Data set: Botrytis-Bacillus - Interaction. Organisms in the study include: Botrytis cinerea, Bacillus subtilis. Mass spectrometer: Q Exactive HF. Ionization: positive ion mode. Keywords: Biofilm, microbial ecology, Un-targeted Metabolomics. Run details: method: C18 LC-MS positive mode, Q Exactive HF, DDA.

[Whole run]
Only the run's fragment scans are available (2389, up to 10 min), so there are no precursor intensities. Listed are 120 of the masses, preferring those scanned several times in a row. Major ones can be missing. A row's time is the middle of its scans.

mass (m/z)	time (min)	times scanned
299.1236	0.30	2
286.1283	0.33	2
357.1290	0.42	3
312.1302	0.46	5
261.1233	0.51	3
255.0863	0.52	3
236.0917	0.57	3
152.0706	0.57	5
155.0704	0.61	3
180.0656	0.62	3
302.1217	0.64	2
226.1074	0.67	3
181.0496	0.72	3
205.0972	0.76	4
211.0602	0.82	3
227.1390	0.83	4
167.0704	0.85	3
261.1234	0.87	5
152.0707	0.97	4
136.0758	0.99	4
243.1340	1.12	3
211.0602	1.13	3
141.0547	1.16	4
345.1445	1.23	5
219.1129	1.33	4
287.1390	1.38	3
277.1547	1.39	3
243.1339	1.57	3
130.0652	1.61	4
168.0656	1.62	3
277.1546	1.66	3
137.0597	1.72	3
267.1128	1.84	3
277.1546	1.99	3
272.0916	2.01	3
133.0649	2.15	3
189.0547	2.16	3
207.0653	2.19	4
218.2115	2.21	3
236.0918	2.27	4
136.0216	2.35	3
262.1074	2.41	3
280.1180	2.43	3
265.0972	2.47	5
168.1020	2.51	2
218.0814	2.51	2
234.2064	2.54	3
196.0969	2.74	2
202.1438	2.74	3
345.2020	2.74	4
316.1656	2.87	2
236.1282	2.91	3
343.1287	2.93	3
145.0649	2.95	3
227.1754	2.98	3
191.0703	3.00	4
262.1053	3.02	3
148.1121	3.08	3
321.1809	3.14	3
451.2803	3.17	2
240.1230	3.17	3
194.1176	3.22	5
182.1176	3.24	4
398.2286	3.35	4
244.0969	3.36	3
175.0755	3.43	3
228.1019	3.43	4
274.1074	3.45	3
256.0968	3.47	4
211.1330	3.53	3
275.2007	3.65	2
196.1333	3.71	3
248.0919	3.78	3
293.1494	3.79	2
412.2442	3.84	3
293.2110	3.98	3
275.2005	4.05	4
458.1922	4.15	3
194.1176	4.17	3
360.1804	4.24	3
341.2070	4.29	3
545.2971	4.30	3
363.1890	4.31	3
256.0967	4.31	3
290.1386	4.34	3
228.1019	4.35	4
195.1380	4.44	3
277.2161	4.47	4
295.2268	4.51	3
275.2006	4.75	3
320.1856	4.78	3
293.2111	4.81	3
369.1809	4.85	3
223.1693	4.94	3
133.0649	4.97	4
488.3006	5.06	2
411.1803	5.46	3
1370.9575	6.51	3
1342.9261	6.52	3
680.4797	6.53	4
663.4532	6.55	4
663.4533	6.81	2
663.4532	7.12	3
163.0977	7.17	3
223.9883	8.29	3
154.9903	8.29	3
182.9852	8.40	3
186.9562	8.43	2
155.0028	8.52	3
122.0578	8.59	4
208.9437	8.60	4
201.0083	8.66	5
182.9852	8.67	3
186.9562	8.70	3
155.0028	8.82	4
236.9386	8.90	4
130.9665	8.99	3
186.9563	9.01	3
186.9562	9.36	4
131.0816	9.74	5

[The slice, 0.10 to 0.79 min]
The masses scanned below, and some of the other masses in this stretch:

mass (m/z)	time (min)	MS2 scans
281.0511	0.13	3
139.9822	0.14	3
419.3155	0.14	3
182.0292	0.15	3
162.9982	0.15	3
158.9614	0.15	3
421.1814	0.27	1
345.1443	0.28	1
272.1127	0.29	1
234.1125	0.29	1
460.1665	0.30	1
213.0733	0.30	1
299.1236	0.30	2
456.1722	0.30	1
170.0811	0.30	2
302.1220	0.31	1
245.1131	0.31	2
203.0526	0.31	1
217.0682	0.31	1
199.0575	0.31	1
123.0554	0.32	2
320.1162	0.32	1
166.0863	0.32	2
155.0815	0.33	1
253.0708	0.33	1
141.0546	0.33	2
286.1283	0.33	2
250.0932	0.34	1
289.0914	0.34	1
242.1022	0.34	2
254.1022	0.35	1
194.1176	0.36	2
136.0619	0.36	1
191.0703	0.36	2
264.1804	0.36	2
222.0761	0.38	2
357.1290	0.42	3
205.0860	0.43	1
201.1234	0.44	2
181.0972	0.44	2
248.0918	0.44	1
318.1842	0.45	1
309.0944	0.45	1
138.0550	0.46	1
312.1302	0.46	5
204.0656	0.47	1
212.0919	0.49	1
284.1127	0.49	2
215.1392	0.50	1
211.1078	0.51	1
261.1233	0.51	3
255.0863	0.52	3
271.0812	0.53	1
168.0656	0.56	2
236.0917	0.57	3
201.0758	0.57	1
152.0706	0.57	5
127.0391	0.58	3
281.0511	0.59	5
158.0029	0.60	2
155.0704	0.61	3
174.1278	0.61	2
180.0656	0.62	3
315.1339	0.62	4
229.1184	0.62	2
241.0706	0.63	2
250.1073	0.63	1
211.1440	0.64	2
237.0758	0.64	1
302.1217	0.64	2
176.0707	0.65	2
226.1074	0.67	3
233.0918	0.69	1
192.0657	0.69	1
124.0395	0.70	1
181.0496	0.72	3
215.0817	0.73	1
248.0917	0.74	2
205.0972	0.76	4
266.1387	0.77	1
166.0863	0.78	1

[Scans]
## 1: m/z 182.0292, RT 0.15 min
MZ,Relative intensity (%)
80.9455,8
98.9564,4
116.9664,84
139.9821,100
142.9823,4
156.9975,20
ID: Likely inorganic or metal-containing ion.

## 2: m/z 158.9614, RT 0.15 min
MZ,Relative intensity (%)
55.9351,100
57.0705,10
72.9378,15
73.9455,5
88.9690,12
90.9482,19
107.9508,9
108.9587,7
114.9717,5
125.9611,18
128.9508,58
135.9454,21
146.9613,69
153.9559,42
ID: Likely salt cluster ion.

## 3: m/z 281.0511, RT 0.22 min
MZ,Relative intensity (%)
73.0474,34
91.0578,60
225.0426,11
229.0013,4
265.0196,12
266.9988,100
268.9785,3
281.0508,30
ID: Likely siloxane background ion.

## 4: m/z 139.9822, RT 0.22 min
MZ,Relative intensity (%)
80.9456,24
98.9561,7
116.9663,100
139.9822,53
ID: Likely inorganic or metal-containing ion.

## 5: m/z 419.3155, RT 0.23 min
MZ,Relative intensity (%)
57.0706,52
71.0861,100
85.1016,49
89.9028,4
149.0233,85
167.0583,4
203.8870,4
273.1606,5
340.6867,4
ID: Likely formula C26H42O4 ([M+H]+, ion C26H43O4+). Likely class: Benzene and substituted derivatives.
Peak assignments:
  57.0706 C4H9+
  71.0861 C5H11+
  85.1016 C6H13+
  149.0233 C8H5O3+

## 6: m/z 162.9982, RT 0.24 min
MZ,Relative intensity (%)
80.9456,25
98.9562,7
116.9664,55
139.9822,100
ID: Likely inorganic or metal-containing ion.

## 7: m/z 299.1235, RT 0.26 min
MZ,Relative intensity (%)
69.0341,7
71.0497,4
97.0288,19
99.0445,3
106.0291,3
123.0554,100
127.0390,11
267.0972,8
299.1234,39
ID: Likely formula C13H19N2O6 ([M]+, ion C13H19N2O6+). Likely class: Organooxygen compounds.
Chance of each structure for C13H19N2O6 [M]+:
  COC1OC(C[n+]2cccc(C(N)=O)c2)C(O)C(O)C1O (in silico) 0.16
  COC1OC(CO)C(O)C(O)C1[n+]1cccc(C(N)=O)c1 (in silico) 0.04
  something else 0.80
Peak assignments:
  69.0341 C4H5O+
  71.0497 C4H7O+
  97.0288 C5H5O2+
  123.0554 C6H7N2O+
  127.0390 C6H7O3+
  267.0972 C12H15N2O5+ (loss of CH4O)
  299.1234 C13H19N2O6+ precursor

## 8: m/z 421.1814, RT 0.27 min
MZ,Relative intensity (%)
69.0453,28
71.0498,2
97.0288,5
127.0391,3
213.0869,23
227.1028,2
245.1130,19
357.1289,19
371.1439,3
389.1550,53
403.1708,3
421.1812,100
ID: Tentative composition C17H29N2O10+.
Peak assignments:
  69.0453 C3H5N2+
  97.0288 C5H5O2+
  127.0391 C6H7O3+
  213.0869 C9H13N2O4+
  245.1130 C10H17N2O5+
  357.1289 C15H21N2O8+
  403.1708 C17H27N2O9+ (loss of H2O)
  421.1812 C17H29N2O10+ precursor

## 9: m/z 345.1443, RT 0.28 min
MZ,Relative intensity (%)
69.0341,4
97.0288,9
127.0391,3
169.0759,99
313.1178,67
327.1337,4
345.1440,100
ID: Likely formula C18H20N2O5 ([M+H]+, ion C18H21N2O5+).
Peak assignments:
  69.0341 C4H5O+
  97.0288 C5H5O2+
  169.0759 C11H9N2+
  327.1337 C18H19N2O4+ (loss of H2O)
  345.1440 C18H21N2O5+ precursor

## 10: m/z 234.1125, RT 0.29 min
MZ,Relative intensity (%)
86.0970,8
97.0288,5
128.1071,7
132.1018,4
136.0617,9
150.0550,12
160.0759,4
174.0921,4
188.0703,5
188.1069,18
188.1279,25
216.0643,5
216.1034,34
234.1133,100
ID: Composition C13H16NO3+; not identified further.

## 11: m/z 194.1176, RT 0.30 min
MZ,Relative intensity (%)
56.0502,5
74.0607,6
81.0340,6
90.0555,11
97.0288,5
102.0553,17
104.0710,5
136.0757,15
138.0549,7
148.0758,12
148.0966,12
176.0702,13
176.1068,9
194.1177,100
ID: Likely formula C11H15NO2 ([M+H]+, ion C11H16NO2+).
Chance of each structure for C11H15NO2 [M+H]+:
  CC(=O)CC(C)Nc1ccc(O)cc1 0.22
  something else 0.78
Peak assignments:
  56.0502 C3H6N+
  74.0607 C3H8NO+
  81.0340 C5H5O+
  90.0555 C3H8NO2+
  97.0288 C5H5O2+ (loss of C6H11N)
  102.0553 C4H8NO2+ (loss of C7H8)
  104.0710 C4H10NO2+ (loss of C7H6)
  136.0757 C8H10NO+ (loss of C3H6O)
  138.0549 C7H8NO2+ (loss of C4H8)
  148.0758 C9H10NO+ (loss of C2H6O)
  176.1068 C11H14NO+ (loss of H2O)
  194.1177 C11H16NO2+ precursor

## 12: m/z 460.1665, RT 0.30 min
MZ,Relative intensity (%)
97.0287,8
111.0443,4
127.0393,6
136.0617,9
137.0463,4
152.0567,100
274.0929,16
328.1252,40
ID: Tentative composition C17H26N5O10+. This ion alone may not settle the call.
Peak assignments:
  97.0287 C5H5O2+
  127.0393 C6H7O3+
  136.0617 C5H6N5+
  152.0567 C5H6N5O+
  274.0929 C11H16NO7+

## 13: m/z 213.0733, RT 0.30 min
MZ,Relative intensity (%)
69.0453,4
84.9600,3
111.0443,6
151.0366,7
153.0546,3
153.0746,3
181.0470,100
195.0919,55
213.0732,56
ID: Likely formula C8H14O5 ([M+Na]+, ion C8H14NaO5+).
Peak assignments:
  111.0443 C6H7O2+
  151.0366 C6H8NaO3+ (loss of C2H6O2)
  181.0470 C7H10NaO4+ (loss of CH4O)
  213.0732 C8H14NaO5+ precursor

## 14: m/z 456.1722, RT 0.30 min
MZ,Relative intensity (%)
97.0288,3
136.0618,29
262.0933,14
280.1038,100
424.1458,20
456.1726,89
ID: Neutral losses: CH4O to 424.1458. Low-mass fragments fit 136.0618 C5H6N5+. Commonly read as 136.0618 (protonated adenine), though other structures fit. Ranked ion formulas (unconfirmed): C18H26N5O9+, score 0.25. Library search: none.

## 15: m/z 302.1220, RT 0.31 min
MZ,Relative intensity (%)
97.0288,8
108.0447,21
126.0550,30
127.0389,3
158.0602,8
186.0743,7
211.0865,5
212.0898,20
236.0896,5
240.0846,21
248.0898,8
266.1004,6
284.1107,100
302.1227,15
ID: Likely formula C11H21NO7 ([M+Na]+, ion C11H21NNaO7+). A better scan would help confirm this.
Chance of each structure for C11H21NO7 [M+Na]+:
  CC(C)C(NC(C=O)C(O)C(O)C(O)CO)C(=O)O 0.12
  CC(C)C(NC1OC(CO)C(O)C(O)C1O)C(=O)O 0.07
  something else 0.81
Peak assignments:
  97.0288 C5H5O2+
  108.0447 C6H6NO+
  126.0550 C6H8NO2+
  158.0602 C10H8NO+
  186.0743 C6H13NNaO4+
  212.0898 C8H15NNaO4+ (loss of C3H6O3)
  240.0846 C9H15NNaO5+ (loss of C2H6O2)
  284.1107 C11H19NNaO6+ (loss of H2O)
  302.1227 C11H21NNaO7+ precursor

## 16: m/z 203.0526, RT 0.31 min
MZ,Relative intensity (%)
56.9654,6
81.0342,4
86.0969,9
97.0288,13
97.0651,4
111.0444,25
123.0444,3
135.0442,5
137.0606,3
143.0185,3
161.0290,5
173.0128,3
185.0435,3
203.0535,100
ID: Neutral losses: H2O to 185.0435. Formula: undetermined. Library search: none.

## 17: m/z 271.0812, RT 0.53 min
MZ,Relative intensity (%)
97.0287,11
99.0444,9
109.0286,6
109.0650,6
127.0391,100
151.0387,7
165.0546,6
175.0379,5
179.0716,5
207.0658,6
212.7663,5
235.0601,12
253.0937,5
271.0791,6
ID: Composition C12H15O7+; not identified further.
Peak assignments:
  97.0287 C5H5O2+
  99.0444 C5H7O2+
  109.0286 C6H5O2+
  109.0650 C7H9O+
  127.0391 C6H7O3+
  151.0387 C8H7O3+
  165.0546 C9H9O3+
  179.0716 C10H11O3+ (loss of C2H4O4)
  207.0658 C11H11O4+ (loss of CH2O2 + H2O)
  235.0601 C12H11O5+ (loss of 2 H2O)
  271.0791 C12H15O7+ precursor

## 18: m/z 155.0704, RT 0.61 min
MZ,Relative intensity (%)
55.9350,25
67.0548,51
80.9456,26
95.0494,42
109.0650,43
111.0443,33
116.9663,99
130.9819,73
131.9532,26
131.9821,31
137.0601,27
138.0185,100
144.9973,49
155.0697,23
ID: Tentative composition C8H11O3+. Some main peaks are unassigned, so the spectrum may be mixed.

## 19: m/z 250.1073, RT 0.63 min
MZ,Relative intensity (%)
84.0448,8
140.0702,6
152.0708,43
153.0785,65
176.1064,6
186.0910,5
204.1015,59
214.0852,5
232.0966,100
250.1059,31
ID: Likely formula C13H15NO4 ([M+H]+, ion C13H16NO4+).
Peak assignments:
  84.0448 C4H6NO+
  140.0702 C7H10NO2+
  152.0708 C8H10NO2+ (loss of C5H6O2)
  153.0785 C8H11NO2+•
  186.0910 C12H12NO+ (loss of CH2O2 + H2O)
  204.1015 C12H14NO2+ (loss of CH2O2)
  232.0966 C13H14NO3+ (loss of H2O)
  250.1059 C13H16NO4+ precursor

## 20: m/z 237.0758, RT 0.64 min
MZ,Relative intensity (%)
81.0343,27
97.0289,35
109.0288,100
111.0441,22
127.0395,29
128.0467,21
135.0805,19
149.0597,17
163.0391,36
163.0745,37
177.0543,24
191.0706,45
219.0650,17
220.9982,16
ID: Likely formula C12H12O5 ([M+H]+, ion C12H13O5+).
Peak assignments:
  81.0343 C5H5O+
  97.0289 C5H5O2+
  109.0288 C6H5O2+
  111.0441 C6H7O2+
  127.0395 C6H7O3+
  135.0805 C9H11O+
  149.0597 C9H9O2+ (loss of C3H4O3)
  163.0391 C9H7O3+ (loss of C3H6O2)
  177.0543 C10H9O3+ (loss of C2H4O2)
  191.0706 C11H11O3+ (loss of CH2O2)
  219.0650 C12H11O4+ (loss of H2O)

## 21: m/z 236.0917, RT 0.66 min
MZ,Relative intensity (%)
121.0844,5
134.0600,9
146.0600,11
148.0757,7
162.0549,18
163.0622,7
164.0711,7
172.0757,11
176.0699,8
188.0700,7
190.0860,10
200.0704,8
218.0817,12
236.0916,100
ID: Likely formula C12H13NO4 ([M+H]+, ion C12H14NO4+).
Peak assignments:
  134.0600 C8H8NO+
  146.0600 C9H8NO+ (loss of C3H6O3)
  148.0757 C9H10NO+ (loss of C3H4O3)
  162.0549 C9H8NO2+ (loss of C3H6O2)
  163.0622 C9H9NO2+•
  164.0711 C9H10NO2+ (loss of C3H4O2)
  172.0757 C11H10NO+ (loss of CH2O2 + H2O)
  190.0860 C11H12NO2+ (loss of CH2O2)
  200.0704 C12H10NO2+ (loss of 2 H2O)
  218.0817 C12H12NO3+ (loss of H2O)
  236.0916 C12H14NO4+ precursor

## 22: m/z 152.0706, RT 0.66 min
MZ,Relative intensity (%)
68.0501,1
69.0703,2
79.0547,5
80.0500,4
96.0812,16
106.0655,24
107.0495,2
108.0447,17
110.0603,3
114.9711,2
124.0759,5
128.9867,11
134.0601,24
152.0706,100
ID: Composition C8H10NO2+; not identified further.
Peak assignments:
  68.0501 C4H6N+ (loss of C4H4O2)
  69.0703 C5H9+ (loss of C3HNO2)
  79.0547 C6H7+ (loss of C2H3NO2)
  80.0500 C5H6N+ (loss of C3H4O2)
  96.0812 C6H10N+ (loss of C2O2)
  106.0655 C7H8N+ (loss of CH2O2)
  107.0495 C7H7O+ (loss of CH3NO)
  108.0447 C6H6NO+ (loss of C2H4O)
  110.0603 C6H8NO+ (loss of C2H2O)
  124.0759 C7H10NO+ (loss of CO)
  134.0601 C8H8NO+ (loss of H2O)
  152.0706 C8H10NO2+ precursor

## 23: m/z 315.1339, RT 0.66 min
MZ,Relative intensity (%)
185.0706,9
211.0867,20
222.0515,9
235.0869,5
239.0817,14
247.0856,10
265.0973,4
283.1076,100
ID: Likely formula C17H18N2O4 ([M+H]+, ion C17H19N2O4+). Likely class: Harmala alkaloids.
Chance of each structure for C17H18N2O4 [M+H]+:
  COC(CC(=O)c1nccc2c1[nH]c1ccccc12)C(O)CO (in silico) 0.18
  something else 0.82
Peak assignments:
  185.0706 C11H9N2O+
  211.0867 C13H11N2O+
  235.0869 C15H11N2O+
  239.0817 C14H11N2O2+ (loss of C3H8O2)
  265.0973 C16H13N2O2+
  283.1076 C16H15N2O3+ (loss of CH4O)

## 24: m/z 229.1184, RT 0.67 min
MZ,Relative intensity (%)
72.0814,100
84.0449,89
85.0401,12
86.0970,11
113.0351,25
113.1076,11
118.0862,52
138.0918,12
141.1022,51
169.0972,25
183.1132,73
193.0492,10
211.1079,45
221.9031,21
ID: Composition C10H17N2O4+; not identified further. Likely class: Carboxylic acids and derivatives.
Chance of each structure for C10H16N2O4 [M+H]+:
  Pyroglutamylvaline, CC(C)C(NC(=O)C1CCC(=O)N1)C(=O)O 0.29
  3-(3,6-dioxo-5-propan-2-ylpiperazin-2-yl)propanoic acid, CC(C)C1NC(=O)C(CCC(=O)O)NC1=O 0.07
  something else 0.64
Peak assignments:
  72.0814 C4H10N+
  84.0449 C4H6NO+
  85.0401 C3H5N2O+
  86.0970 C5H12N+
  113.0351 C4H5N2O2+
  113.1076 C6H13N2+
  118.0862 C5H12NO2+
  138.0918 C8H12NO+ (loss of C2H5NO3)
  141.1022 C7H13N2O+ (loss of C3H4O3)
  169.0972 C8H13N2O2+ (loss of C2H4O2)
  183.1132 C9H15N2O2+ (loss of CH2O2)
  211.1079 C10H15N2O3+ (loss of H2O)

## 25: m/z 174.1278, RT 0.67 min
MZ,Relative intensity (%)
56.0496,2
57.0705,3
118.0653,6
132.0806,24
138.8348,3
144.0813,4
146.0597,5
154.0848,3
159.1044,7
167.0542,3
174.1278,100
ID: [M+H]+ of C12H15N; best candidate, uncertain: 2,2,4-Trimethyl-1,2-dihydroquinoline, CC1=CC(C)(C)Nc2ccccc21.
Chance of each structure for C12H15N [M+H]+:
  2,2,4-Trimethyl-1,2-dihydroquinoline, CC1=CC(C)(C)Nc2ccccc21 0.61
  something else 0.39
Peak assignments:
  56.0496 C3H6N+
  57.0705 C4H9+
  118.0653 C8H8N+ (loss of C4H8)
  132.0806 C9H10N+ (loss of C3H6)
  144.0813 C10H10N+ (loss of C2H6)
  159.1044 C11H13N+•
  174.1278 C12H16N+ precursor

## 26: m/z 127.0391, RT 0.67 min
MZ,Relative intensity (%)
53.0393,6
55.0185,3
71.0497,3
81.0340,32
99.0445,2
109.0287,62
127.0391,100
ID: Composition C6H7O3+; not identified further.
Peak assignments:
  53.0393 C4H5+ (loss of C2H2O3)
  55.0185 C3H3O+ (loss of C3H4O2)
  71.0497 C4H7O+ (loss of C2O2)
  81.0340 C5H5O+ (loss of CH2O2)
  109.0287 C6H5O2+ (loss of H2O)
  127.0391 C6H7O3+ precursor

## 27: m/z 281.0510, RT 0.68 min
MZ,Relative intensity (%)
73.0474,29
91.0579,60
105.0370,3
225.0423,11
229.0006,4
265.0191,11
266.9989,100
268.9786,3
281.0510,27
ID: Likely siloxane background ion.

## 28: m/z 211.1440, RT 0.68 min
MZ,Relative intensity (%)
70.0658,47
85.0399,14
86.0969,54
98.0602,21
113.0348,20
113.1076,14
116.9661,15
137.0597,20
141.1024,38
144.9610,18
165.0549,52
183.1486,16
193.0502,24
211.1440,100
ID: Likely formula C11H18N2O2 ([M+H]+, ion C11H19N2O2+). Likely class: Carboxylic acids and derivatives.
Chance of each structure for C11H18N2O2 [M+H]+:
  Cyclo(proline-leucine), CC(C)CC1NC(=O)C2CCCN2C1=O 0.22
  something else 0.78
Peak assignments:
  70.0658 C4H8N+
  85.0399 C3H5N2O+
  86.0969 C5H12N+
  98.0602 C5H8NO+
  113.0348 C4H5N2O2+ (loss of C7H14)
  113.1076 C6H13N2+ (loss of C5H6O2)
  137.0597 C8H9O2+ (loss of C3H10N2)
  141.1024 C7H13N2O+ (loss of C4H6O)
  211.1440 C11H19N2O2+ precursor

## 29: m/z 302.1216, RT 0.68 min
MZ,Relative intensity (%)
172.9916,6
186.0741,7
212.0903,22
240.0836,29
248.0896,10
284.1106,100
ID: Tentative composition C16H17N2O4+. The selected precursor is its M+1 isotope peak.

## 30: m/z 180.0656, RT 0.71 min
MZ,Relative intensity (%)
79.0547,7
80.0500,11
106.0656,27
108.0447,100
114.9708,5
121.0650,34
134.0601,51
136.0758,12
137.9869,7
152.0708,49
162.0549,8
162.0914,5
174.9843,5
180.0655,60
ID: Composition C9H10NO3+; not identified further.
Chance of each structure:
  2-[2-formyl-5-(hydroxymethyl)pyrrol-1-yl]propanoic acid, CC(C(=O)O)n1c(C=O)ccc1CO as [M+H-H2O]+ (in silico) 0.15
  CC1C(=O)OCc2ccc(C=O)n21 as [M+H]+ 0.12
  something else 0.73
Peak assignments:
  79.0547 C6H7+
  80.0500 C5H6N+
  106.0656 C7H8N+ (loss of C2H2O3)
  108.0447 C6H6NO+ (loss of C3H4O2)
  121.0650 C8H9O+ (loss of CHNO2)
  134.0601 C8H8NO+ (loss of CH2O2)
  136.0758 C8H10NO+ (loss of CO2)
  152.0708 C8H10NO2+ (loss of CO)
  162.0549 C9H8NO2+ (loss of H2O)
  180.0655 C9H10NO3+ precursor

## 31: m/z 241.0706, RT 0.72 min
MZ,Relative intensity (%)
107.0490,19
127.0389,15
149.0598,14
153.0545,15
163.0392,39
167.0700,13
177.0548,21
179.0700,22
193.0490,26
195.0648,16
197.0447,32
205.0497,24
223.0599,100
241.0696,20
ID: Formula C11H12O6 ([M+H]+), rings plus double bonds: 6. No structure assigned.
Peak assignments:
  107.0490 C7H7O+
  127.0389 C6H7O3+
  149.0598 C9H9O2+ (loss of C2H4O4)
  153.0545 C8H9O3+ (loss of C3H4O3)
  163.0392 C9H7O3+ (loss of C2H6O3)
  167.0700 C9H11O3+ (loss of C2H2O3)
  177.0548 C10H9O3+ (loss of CH2O2 + H2O)
  179.0700 C10H11O3+ (loss of CH2O3)
  193.0490 C10H9O4+ (loss of CH4O2)
  195.0648 C10H11O4+ (loss of CH2O2)
  197.0447 C9H9O5+ (loss of C2H4O)
  205.0497 C11H9O4+ (loss of 2 H2O)
  223.0599 C11H11O5+ (loss of H2O)
  241.0696 C11H13O6+ precursor

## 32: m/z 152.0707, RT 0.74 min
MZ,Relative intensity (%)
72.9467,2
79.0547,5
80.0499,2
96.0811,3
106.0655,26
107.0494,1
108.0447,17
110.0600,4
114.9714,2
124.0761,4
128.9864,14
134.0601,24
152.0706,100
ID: Composition C8H10NO2+; not identified further. May be an in-source fragment.
Peak assignments:
  79.0547 C6H7+ (loss of C2H3NO2)
  80.0499 C5H6N+ (loss of C3H4O2)
  96.0811 C6H10N+ (loss of C2O2)
  106.0655 C7H8N+ (loss of CH2O2)
  107.0494 C7H7O+ (loss of CH3NO)
  108.0447 C6H6NO+ (loss of C2H4O)
  110.0600 C6H8NO+ (loss of C2H2O)
  124.0761 C7H10NO+ (loss of CO)
  134.0601 C8H8NO+ (loss of H2O)
  152.0706 C8H10NO2+ precursor

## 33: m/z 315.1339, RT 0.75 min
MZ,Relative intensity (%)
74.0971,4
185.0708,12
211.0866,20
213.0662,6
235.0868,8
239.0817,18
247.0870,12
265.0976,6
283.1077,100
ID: Likely formula C17H18N2O4 ([M+H]+, ion C17H19N2O4+). Likely class: Harmala alkaloids.
Chance of each structure for C17H18N2O4 [M+H]+:
  COC(CC(=O)c1nccc2c1[nH]c1ccccc12)C(O)CO (in silico) 0.18
  something else 0.82
Peak assignments:
  74.0971 C4H12N+
  185.0708 C11H9N2O+
  211.0866 C13H11N2O+
  213.0662 C12H9N2O2+
  235.0868 C15H11N2O+
  239.0817 C14H11N2O2+ (loss of C3H8O2)
  247.0870 C16H11N2O+
  265.0976 C16H13N2O2+
  283.1077 C16H15N2O3+ (loss of CH4O)

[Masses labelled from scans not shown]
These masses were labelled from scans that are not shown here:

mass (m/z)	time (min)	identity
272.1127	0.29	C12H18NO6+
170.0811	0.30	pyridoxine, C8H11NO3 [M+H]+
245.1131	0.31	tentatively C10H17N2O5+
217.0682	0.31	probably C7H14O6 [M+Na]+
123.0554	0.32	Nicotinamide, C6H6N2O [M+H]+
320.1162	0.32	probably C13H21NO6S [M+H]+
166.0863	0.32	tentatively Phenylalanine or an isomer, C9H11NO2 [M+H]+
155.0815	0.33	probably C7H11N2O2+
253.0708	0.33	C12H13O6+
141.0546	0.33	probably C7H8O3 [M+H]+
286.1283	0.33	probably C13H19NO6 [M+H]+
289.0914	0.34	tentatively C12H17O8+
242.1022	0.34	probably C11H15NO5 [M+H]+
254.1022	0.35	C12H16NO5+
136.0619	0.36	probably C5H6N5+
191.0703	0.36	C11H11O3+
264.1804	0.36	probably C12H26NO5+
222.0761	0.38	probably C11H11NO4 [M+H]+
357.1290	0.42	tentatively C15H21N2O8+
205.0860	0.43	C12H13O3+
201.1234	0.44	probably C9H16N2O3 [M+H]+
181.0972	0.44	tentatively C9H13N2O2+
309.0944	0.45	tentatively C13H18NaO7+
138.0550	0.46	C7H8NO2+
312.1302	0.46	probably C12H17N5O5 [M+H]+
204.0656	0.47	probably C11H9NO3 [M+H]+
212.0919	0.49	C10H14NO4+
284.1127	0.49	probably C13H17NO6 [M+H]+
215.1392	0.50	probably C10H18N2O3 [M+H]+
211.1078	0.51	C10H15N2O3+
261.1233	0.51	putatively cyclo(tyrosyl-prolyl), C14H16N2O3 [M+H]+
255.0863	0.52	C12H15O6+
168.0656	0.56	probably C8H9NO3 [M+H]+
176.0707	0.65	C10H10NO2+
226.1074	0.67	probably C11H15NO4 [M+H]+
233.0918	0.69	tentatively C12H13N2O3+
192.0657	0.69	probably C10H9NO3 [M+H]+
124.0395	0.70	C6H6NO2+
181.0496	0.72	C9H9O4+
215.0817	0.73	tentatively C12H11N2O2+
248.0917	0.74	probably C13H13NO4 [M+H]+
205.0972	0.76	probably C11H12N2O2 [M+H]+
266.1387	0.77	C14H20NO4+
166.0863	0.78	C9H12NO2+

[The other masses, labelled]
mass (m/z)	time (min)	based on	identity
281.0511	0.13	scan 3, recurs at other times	probably a siloxane background ion (perhaps background, or a peak's tail)
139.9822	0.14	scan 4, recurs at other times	probably an inorganic or metal-containing ion (perhaps background, or a peak's tail)
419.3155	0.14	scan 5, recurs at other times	probably C26H42O4 [M+H]+ (perhaps background, or a peak's tail)
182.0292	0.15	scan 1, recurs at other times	probably an inorganic or metal-containing ion (perhaps background, or a peak's tail)
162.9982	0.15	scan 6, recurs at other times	probably an inorganic or metal-containing ion (perhaps background, or a peak's tail)
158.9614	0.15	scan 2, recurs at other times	probably a salt cluster ion (perhaps background, or a peak's tail)
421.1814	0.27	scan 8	tentatively C17H29N2O10+
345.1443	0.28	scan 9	probably C18H20N2O5 [M+H]+
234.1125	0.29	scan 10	probably C13H16NO3+
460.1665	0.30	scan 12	tentatively C17H26N5O10+
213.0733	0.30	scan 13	probably C8H14O5 [M+Na]+
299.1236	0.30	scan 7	probably C13H19N2O6 [M]+
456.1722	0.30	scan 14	unknown
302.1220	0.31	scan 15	probably C11H21NO7 [M+Na]+
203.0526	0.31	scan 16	unknown
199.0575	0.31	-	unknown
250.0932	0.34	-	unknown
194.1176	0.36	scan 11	probably C11H15NO2 [M+H]+
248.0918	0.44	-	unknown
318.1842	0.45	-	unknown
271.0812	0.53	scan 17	C12H15O7+
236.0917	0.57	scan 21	probably C12H13NO4 [M+H]+
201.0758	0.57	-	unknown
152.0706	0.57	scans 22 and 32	C8H10NO2+
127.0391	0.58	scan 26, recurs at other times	C6H7O3+ (perhaps background, or a peak's tail)
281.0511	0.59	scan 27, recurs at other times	probably a siloxane background ion (perhaps background, or a peak's tail)
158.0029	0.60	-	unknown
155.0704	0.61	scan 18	tentatively C8H11O3+ (the spectrum may be mixed)
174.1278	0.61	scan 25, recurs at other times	tentatively 2,2,4-Trimethyl-1,2-dihydroquinoline, C12H15N [M+H]+, usually a lab contaminant (perhaps background, or a peak's tail)
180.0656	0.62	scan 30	C9H10NO3+
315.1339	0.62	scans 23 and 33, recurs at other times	probably C17H18N2O4 [M+H]+ (perhaps background, or a peak's tail)
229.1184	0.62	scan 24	C10H17N2O4+
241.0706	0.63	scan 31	probably C11H12O6 [M+H]+
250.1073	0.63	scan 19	probably C13H15NO4 [M+H]+
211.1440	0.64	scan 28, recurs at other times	probably C11H18N2O2 [M+H]+ (perhaps background, or a peak's tail)
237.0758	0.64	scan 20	probably C12H12O5 [M+H]+
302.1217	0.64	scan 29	perhaps an isotope peak of C16H17N2O4+